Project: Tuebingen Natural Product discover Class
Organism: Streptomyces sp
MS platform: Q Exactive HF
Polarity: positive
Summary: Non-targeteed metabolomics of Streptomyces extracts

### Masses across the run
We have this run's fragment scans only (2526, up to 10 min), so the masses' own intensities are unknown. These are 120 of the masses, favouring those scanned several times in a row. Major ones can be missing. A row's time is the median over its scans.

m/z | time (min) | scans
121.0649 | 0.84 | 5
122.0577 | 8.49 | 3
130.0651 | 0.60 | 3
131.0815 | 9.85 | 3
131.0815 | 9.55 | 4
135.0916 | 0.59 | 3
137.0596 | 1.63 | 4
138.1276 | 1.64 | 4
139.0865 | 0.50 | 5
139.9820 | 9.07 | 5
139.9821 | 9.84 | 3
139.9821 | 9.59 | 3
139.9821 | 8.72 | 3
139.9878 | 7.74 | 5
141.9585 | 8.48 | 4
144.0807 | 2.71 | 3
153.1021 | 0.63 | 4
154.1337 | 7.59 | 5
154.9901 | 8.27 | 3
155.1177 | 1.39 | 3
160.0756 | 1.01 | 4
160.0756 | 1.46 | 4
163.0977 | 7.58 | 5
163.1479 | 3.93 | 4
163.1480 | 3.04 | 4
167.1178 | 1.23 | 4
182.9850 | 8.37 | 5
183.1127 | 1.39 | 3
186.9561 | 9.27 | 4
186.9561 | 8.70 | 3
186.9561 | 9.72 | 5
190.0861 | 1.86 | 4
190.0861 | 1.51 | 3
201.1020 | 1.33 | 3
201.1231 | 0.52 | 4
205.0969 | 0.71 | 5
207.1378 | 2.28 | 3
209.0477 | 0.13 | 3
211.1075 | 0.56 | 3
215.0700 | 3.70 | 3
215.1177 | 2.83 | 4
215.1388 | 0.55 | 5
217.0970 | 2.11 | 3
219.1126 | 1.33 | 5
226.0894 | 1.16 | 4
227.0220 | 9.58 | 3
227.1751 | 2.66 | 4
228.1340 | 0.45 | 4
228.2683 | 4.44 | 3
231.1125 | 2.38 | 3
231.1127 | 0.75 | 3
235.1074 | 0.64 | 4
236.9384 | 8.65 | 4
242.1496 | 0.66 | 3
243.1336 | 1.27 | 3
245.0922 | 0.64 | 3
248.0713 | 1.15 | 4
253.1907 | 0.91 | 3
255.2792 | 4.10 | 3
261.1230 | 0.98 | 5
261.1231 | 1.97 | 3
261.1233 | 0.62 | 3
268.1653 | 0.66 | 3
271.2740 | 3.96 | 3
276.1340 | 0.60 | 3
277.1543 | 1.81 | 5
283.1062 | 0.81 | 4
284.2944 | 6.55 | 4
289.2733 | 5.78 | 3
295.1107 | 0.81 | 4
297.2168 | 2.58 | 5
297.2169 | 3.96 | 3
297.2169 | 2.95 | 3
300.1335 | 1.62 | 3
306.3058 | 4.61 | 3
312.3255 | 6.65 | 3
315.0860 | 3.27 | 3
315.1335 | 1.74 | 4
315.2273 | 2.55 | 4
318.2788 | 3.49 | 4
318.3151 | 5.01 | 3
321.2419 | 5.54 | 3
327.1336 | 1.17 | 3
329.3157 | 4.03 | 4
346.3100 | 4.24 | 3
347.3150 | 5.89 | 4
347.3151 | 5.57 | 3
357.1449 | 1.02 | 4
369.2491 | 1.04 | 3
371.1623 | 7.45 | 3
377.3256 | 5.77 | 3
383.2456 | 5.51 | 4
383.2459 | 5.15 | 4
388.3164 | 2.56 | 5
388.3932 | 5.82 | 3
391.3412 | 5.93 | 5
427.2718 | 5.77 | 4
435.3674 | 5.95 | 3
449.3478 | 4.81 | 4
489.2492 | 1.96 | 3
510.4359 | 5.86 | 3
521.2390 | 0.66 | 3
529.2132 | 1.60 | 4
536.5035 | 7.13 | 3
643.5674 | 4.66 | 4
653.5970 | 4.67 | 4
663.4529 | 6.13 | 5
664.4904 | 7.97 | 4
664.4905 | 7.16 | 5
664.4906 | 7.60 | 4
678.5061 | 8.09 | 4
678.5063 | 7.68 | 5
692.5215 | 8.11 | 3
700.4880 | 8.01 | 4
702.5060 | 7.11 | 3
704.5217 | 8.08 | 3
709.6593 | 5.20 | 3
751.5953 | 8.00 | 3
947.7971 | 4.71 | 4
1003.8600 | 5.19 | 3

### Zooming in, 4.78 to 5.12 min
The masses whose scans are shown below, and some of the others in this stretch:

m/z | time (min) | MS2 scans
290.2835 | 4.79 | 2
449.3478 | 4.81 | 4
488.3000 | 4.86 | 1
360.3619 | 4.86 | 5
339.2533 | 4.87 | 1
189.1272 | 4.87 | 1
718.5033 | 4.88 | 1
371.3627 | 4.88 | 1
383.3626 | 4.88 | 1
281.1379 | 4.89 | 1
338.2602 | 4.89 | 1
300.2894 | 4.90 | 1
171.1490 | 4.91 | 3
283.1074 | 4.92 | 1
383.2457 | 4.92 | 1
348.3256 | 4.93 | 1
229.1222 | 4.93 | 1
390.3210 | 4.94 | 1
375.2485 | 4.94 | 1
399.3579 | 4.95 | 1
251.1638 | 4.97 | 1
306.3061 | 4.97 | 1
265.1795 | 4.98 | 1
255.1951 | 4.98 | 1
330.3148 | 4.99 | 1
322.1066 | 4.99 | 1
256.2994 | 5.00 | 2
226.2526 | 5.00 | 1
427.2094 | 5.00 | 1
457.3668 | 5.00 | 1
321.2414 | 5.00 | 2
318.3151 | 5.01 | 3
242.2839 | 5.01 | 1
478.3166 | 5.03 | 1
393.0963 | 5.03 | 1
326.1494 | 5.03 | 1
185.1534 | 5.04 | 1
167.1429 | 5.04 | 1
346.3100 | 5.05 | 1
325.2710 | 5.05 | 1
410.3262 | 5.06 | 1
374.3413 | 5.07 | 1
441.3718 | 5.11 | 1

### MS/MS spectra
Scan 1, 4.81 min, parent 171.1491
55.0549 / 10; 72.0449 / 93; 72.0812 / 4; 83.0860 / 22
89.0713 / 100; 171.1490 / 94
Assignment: Ion C9H19N2O+, likely [M+H]+ of C9H18N2O; structure open.
Peaks:
55.0549 = C4H7+
72.0449 = C3H6NO+
72.0812 = C4H10N+
83.0860 = C6H11+
89.0713 = C3H9N2O+
171.1490 = C9H19N2O+ precursor
Ranked candidates for C9H18N2O [M+H]+:
3-Cyclohexyl-1,1-dimethylurea, CN(C)C(=O)NC1CCCCC1 28%
none of these 72%

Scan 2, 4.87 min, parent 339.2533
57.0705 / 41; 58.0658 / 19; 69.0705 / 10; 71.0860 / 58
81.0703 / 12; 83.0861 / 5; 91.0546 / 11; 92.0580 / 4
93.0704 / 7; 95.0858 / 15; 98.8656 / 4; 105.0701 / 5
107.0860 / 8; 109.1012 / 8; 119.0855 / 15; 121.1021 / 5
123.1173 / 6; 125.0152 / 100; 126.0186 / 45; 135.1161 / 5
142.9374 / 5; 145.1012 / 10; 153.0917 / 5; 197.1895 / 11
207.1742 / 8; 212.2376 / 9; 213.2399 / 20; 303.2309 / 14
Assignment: Fragments with one fitting formula: 123.1173 C9H15+, 119.0855 C9H11+, 109.1012 C8H13+, 107.0860 C8H11+, 95.0858 C7H11+, 91.0546 C7H7+, 81.0703 C6H9+, 71.0860 C5H11+. Formula: undetermined. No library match.

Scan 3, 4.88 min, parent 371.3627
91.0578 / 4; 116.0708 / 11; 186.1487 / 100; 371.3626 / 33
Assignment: C22H47N2O2+ fits the precursor's mass; [M+H]+ of C22H46N2O2. Structure not assigned.
Peaks:
116.0708 = C5H10NO2+
186.1487 = C10H20NO2+
371.3626 = C22H47N2O2+ precursor

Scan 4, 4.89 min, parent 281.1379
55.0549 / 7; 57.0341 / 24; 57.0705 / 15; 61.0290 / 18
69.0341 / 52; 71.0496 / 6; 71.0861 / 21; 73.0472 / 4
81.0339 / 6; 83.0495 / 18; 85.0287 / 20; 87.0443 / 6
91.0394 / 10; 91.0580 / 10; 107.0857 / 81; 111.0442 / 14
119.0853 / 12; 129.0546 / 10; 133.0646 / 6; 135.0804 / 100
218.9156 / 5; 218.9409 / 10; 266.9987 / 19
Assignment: Composition C15H21O5+; not identified further.
Peaks:
55.0549 = C4H7+
57.0341 = C3H5O+
57.0705 = C4H9+
61.0290 = C2H5O2+
69.0341 = C4H5O+
71.0496 = C4H7O+
71.0861 = C5H11+
81.0339 = C5H5O+
83.0495 = C5H7O+
85.0287 = C4H5O2+
87.0443 = C4H7O2+
91.0394 = C3H7O3+
107.0857 = C8H11+
111.0442 = C6H7O2+
119.0853 = C9H11+
129.0546 = C6H9O3+
133.0646 = C9H9O+
135.0804 = C9H11O+
Ranked candidates for C15H22O6 [M+H-H2O]+:
Cc1ccc(C2OC(CO)C(O)C(C(O)CO)O2)cc1C 27%
Cc1ccc(C2OCC(O)C(C(O)C(O)CO)O2)cc1C 9%
Cc1ccc(C2OCC(O)C(C(O)C(O)CO)O2)c(C)c1 7%
none of these 57%

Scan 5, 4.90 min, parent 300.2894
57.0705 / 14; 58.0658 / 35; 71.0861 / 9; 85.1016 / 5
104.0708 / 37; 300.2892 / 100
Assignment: Composition C18H38NO2+; not identified further.
Peaks:
57.0705 = C4H9+
58.0658 = C3H8N+
71.0861 = C5H11+
85.1016 = C6H13+
104.0708 = C4H10NO2+
300.2892 = C18H38NO2+ precursor
Ranked candidates:
laurcetium, CCCCCCCCCCCC[N+](C)(C)CC(=O)OCC as [M]+ 6%
carboxymethyl-dimethyl-tetradecylazanium, CCCCCCCCCCCCCC[N+](C)(C)CC(=O)O as [M+H]+ 4%
none of these 90%

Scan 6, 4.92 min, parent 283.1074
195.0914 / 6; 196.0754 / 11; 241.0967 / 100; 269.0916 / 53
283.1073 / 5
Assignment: Ion C16H15N2O3+, likely [M+H]+ of C16H14N2O3; structure open. Class: Harmala alkaloids.
Peaks:
195.0914 = C13H11N2+
196.0754 = C13H10NO+
241.0967 = C14H13N2O2+
269.0916 = C15H13N2O3+
283.1073 = C16H15N2O3+ precursor
Ranked candidates for C16H14N2O3 [M+H]+:
COC(=O)c1nc(C(C)=O)c2[nH]c3ccccc3c2c1C 10%
COC(=O)c1cc2c3ccccc3n(C)c2c(C(C)=O)n1 (in silico) 6%
none of these 84%

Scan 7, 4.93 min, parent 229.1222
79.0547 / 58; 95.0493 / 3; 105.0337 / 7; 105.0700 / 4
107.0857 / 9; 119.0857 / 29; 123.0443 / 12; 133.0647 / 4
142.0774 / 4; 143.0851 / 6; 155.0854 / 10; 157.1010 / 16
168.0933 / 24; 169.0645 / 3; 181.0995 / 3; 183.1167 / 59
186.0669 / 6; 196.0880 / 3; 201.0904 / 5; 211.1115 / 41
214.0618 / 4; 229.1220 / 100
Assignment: Composition C15H17O2+; not identified further.
Peaks:
79.0547 = C6H7+
95.0493 = C6H7O+
105.0337 = C7H5O+
105.0700 = C8H9+
107.0857 = C8H11+
119.0857 = C9H11+
123.0443 = C7H7O2+
133.0647 = C9H9O+
143.0851 = C11H11+
155.0854 = C12H11+
157.1010 = C12H13+
168.0933 = C13H12+•
169.0645 = C12H9O+
183.1167 = C14H15+
201.0904 = C13H13O2+
211.1115 = C15H15O+
229.1220 = C15H17O2+ precursor

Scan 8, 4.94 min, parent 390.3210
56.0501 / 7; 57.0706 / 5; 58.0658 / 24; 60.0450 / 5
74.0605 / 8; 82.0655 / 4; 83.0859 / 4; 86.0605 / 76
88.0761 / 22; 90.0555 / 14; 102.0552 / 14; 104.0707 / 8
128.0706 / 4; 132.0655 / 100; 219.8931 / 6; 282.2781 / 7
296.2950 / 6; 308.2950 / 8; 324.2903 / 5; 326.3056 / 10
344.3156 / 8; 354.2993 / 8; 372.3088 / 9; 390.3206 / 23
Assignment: Ion C21H44NO5+, likely [M+H]+ of C21H43NO5; structure open.
Peaks:
56.0501 = C3H6N+
57.0706 = C4H9+
58.0658 = C3H8N+
60.0450 = C2H6NO+
74.0605 = C3H8NO+
82.0655 = C5H8N+
83.0859 = C6H11+
86.0605 = C4H8NO+
88.0761 = C4H10NO+
90.0555 = C3H8NO2+
102.0552 = C4H8NO2+
104.0707 = C4H10NO2+
128.0706 = C6H10NO2+
132.0655 = C5H10NO3+
296.2950 = C19H38NO+
308.2950 = C20H38NO+
324.2903 = C20H38NO2+
326.3056 = C20H40NO2+
344.3156 = C20H42NO3+
390.3206 = C21H44NO5+ precursor
Ranked candidates for C21H43NO5 [M+H]+:
CCCCCCCCCCCCCCC(O)C(O)C(CO)NC(C)C(=O)O (in silico) 18%
none of these 82%

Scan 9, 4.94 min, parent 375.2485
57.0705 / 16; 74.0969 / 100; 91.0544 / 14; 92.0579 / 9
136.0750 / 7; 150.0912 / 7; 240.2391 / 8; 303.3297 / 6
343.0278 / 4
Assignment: Fragments with one fitting formula: 150.0912 C9H12NO+, 91.0544 C7H7+, 74.0969 C4H12N+. Candidate ion formulas, none certain: C18H35N2O6+ 0.29. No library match.

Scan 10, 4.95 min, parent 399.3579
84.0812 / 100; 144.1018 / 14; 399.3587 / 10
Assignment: Tentatively methyl (2S)-6-amino-2-(hexadecanoylamino)hexanoate, CCCCCCCCCCCCCCCC(=O)NC(CCCCN)C(=O)OC or a related isomer (C23H46N2O3, [M+H]+).
Peaks:
84.0812 = C5H10N+
144.1018 = C7H14NO2+
399.3587 = C23H47N2O3+ precursor

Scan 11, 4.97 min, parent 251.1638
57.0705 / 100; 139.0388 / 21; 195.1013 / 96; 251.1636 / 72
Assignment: [M+H]+ of 3,5-Di-Tert-Butyl-4-Hydroxybenzoic Acid (C15H22O3); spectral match. CC(C)(C)c1cc(C(=O)O)cc(C(C)(C)C)c1O.
Peaks:
57.0705 = C4H9+
139.0388 = C7H7O3+
195.1013 = C11H15O3+
251.1636 = C15H23O3+ precursor

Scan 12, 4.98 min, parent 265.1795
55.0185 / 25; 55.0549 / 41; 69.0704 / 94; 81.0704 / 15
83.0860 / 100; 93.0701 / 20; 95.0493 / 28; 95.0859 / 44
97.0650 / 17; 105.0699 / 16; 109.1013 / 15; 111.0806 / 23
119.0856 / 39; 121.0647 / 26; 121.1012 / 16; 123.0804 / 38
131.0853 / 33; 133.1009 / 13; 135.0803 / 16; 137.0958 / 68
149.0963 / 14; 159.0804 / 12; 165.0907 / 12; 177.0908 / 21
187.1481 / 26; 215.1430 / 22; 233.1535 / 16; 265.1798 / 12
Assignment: Composition C16H25O3+; not identified further.
Peaks:
55.0185 = C3H3O+
55.0549 = C4H7+
69.0704 = C5H9+
81.0704 = C6H9+
83.0860 = C6H11+
93.0701 = C7H9+
95.0493 = C6H7O+
95.0859 = C7H11+
97.0650 = C6H9O+
105.0699 = C8H9+
109.1013 = C8H13+
111.0806 = C7H11O+
119.0856 = C9H11+
121.0647 = C8H9O+
121.1012 = C9H13+
123.0804 = C8H11O+
131.0853 = C10H11+
133.1009 = C10H13+
135.0803 = C9H11O+
137.0958 = C9H13O+
149.0963 = C10H13O+
165.0907 = C10H13O2+
177.0908 = C11H13O2+
187.1481 = C14H19+
215.1430 = C15H19O+
233.1535 = C15H21O2+
265.1798 = C16H25O3+ precursor
Ranked candidates for C16H24O3 [M+H]+:
COC(=O)C=C(C)C=CC1OC1(C)CCC=C(C)C 8%
COC(=O)C=C(C)C=CC12OC1(C)CCCC2(C)C 5%
none of these 87%

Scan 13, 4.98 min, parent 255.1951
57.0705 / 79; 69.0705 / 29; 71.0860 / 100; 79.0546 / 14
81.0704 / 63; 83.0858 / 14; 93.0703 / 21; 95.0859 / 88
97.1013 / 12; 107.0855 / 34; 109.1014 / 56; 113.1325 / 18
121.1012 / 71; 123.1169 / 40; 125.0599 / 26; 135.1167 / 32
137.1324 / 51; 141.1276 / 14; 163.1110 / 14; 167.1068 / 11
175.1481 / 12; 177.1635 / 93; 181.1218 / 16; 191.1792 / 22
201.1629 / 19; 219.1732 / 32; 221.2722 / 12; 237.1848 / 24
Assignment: Composition C15H27O3+; not identified further.
Peaks:
57.0705 = C4H9+
69.0705 = C5H9+
71.0860 = C5H11+
79.0546 = C6H7+
81.0704 = C6H9+
83.0858 = C6H11+
93.0703 = C7H9+
95.0859 = C7H11+
97.1013 = C7H13+
107.0855 = C8H11+
109.1014 = C8H13+
113.1325 = C8H17+
121.1012 = C9H13+
123.1169 = C9H15+
125.0599 = C7H9O2+
135.1167 = C10H15+
137.1324 = C10H17+
141.1276 = C9H17O+
167.1068 = C10H15O2+
175.1481 = C13H19+
177.1635 = C13H21+
181.1218 = C11H17O2+
191.1792 = C14H23+
237.1848 = C15H25O2+

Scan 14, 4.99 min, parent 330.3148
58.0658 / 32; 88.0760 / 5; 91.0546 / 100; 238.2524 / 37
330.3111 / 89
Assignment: Fragments with one fitting formula: 91.0546 C7H7+, 88.0760 C4H10NO+. Commonly read as 91.0546 (benzyl or tropylium), though other structures fit. Formula: undetermined. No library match.

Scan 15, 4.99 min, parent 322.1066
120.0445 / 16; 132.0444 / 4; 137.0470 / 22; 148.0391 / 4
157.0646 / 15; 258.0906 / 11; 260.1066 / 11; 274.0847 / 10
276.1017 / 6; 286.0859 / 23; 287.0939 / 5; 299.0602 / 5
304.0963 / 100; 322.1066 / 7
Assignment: Composition C19H16NO4+; not identified further.
Peaks:
120.0445 = C7H6NO+
132.0444 = C8H6NO+
137.0470 = C7H7NO2+•
148.0391 = C8H6NO2+
157.0646 = C11H9O+
258.0906 = C18H12NO+
260.1066 = C18H14NO+
276.1017 = C18H14NO2+
286.0859 = C19H12NO2+
304.0963 = C19H14NO3+
322.1066 = C19H16NO4+ precursor

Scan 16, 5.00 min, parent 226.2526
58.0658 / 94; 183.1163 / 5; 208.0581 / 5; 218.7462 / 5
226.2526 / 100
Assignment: Composition C15H32N+; not identified further. Possibly formed in the source.
Peaks:
58.0658 = C3H8N+
226.2526 = C15H32N+ precursor

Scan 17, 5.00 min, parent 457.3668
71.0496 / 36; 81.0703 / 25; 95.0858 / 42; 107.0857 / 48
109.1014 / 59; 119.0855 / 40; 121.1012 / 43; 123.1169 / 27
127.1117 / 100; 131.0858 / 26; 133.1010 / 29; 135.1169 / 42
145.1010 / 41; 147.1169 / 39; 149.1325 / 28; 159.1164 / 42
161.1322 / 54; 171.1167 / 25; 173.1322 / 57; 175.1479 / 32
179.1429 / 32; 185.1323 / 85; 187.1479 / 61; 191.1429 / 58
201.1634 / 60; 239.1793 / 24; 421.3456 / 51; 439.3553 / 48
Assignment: Composition C30H49O3+; not identified further.
Peaks:
71.0496 = C4H7O+
81.0703 = C6H9+
95.0858 = C7H11+
107.0857 = C8H11+
109.1014 = C8H13+
119.0855 = C9H11+
121.1012 = C9H13+
123.1169 = C9H15+
127.1117 = C8H15O+
131.0858 = C10H11+
133.1010 = C10H13+
135.1169 = C10H15+
145.1010 = C11H13+
147.1169 = C11H15+
149.1325 = C11H17+
159.1164 = C12H15+
161.1322 = C12H17+
171.1167 = C13H15+
173.1322 = C13H17+
175.1479 = C13H19+
179.1429 = C12H19O+
185.1323 = C14H17+
187.1479 = C14H19+
191.1429 = C13H19O+
201.1634 = C15H21+
239.1793 = C18H23+
421.3456 = C30H45O+

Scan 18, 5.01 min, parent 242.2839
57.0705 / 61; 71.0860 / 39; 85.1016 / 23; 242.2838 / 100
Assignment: Composition C16H36N+; not identified further. Class: Organonitrogen compounds.
Peaks:
57.0705 = C4H9+
71.0860 = C5H11+
85.1016 = C6H13+
242.2838 = C16H36N+ precursor

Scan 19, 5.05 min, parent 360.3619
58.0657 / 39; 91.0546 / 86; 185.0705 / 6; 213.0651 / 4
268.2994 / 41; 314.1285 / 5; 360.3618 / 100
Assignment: [M]+ of C25H46N: Cetalkonium, CCCCCCCCCCCCCCCC[N+](C)(C)Cc1ccccc1, or an isomer much like it. Class: Benzene and substituted derivatives.
Peaks:
58.0657 = C3H8N+
91.0546 = C7H7+
268.2994 = C18H38N+
360.3618 = C25H46N+ precursor

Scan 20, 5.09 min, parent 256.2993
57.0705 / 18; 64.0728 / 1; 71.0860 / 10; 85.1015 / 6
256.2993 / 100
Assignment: Composition C17H38N+; not identified further.
Peaks:
57.0705 = C4H9+
71.0860 = C5H11+
85.1015 = C6H13+
256.2993 = C17H38N+ precursor

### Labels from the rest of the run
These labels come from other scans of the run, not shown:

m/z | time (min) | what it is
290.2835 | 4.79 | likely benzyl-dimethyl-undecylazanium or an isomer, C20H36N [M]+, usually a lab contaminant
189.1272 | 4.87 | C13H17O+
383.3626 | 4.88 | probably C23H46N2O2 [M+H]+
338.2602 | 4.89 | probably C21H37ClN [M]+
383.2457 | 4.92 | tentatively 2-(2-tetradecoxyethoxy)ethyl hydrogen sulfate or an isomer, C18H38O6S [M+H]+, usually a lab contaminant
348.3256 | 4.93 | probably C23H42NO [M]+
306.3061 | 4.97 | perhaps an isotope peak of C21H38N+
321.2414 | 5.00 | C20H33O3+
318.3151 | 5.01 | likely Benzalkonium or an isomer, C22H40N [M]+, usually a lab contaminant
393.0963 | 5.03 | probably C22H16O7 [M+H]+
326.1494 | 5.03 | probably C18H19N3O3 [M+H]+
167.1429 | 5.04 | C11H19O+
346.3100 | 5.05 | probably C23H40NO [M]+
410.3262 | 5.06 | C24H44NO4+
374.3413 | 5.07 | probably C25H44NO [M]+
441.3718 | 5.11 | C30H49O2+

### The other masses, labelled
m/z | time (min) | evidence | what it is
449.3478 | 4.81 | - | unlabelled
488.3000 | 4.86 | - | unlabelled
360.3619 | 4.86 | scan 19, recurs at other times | Cetalkonium or an isomer, C25H46N [M]+, usually a lab contaminant (perhaps background, or a peak's tail)
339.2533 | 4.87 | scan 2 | unlabelled
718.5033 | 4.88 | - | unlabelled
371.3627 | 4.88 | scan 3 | probably C22H46N2O2 [M+H]+
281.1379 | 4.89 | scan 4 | C15H21O5+
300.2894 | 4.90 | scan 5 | C18H38NO2+
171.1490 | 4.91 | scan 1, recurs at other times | probably C9H18N2O [M+H]+ (perhaps background, or a peak's tail)
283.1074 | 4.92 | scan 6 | probably C16H14N2O3 [M+H]+
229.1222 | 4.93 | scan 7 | C15H17O2+
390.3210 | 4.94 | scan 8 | probably C21H43NO5 [M+H]+
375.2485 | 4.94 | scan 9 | unlabelled
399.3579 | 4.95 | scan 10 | tentatively methyl (2S)-6-amino-2-(hexadecanoylamino)hexanoate or an isomer, C23H46N2O3 [M+H]+
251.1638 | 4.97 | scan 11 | putatively 3,5-Di-Tert-Butyl-4-Hydroxybenzoic Acid, C15H22O3 [M+H]+, usually a lab contaminant
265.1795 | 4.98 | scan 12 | C16H25O3+
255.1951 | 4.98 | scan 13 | C15H27O3+
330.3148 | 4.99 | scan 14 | unlabelled
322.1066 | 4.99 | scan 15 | C19H16NO4+
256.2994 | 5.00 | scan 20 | C17H38N+
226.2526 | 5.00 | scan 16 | C15H32N+
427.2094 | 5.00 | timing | probably [M+2Na-H]+ of the molecule that gives 383.2457 (C18H38O6S), usually a lab contaminant
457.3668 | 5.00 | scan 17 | C30H49O3+
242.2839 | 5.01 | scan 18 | C16H36N+
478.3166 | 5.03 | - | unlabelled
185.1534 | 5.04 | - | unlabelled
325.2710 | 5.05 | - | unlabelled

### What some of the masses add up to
- At 4.92 min, 2 masses probably come from one molecule, tentatively 2-(2-tetradecoxyethoxy)ethyl hydrogen sulfate or an isomer (C18H38O6S), usually a lab contaminant: 383.2457 [M+H]+ and 427.2094 [M+2Na-H]+.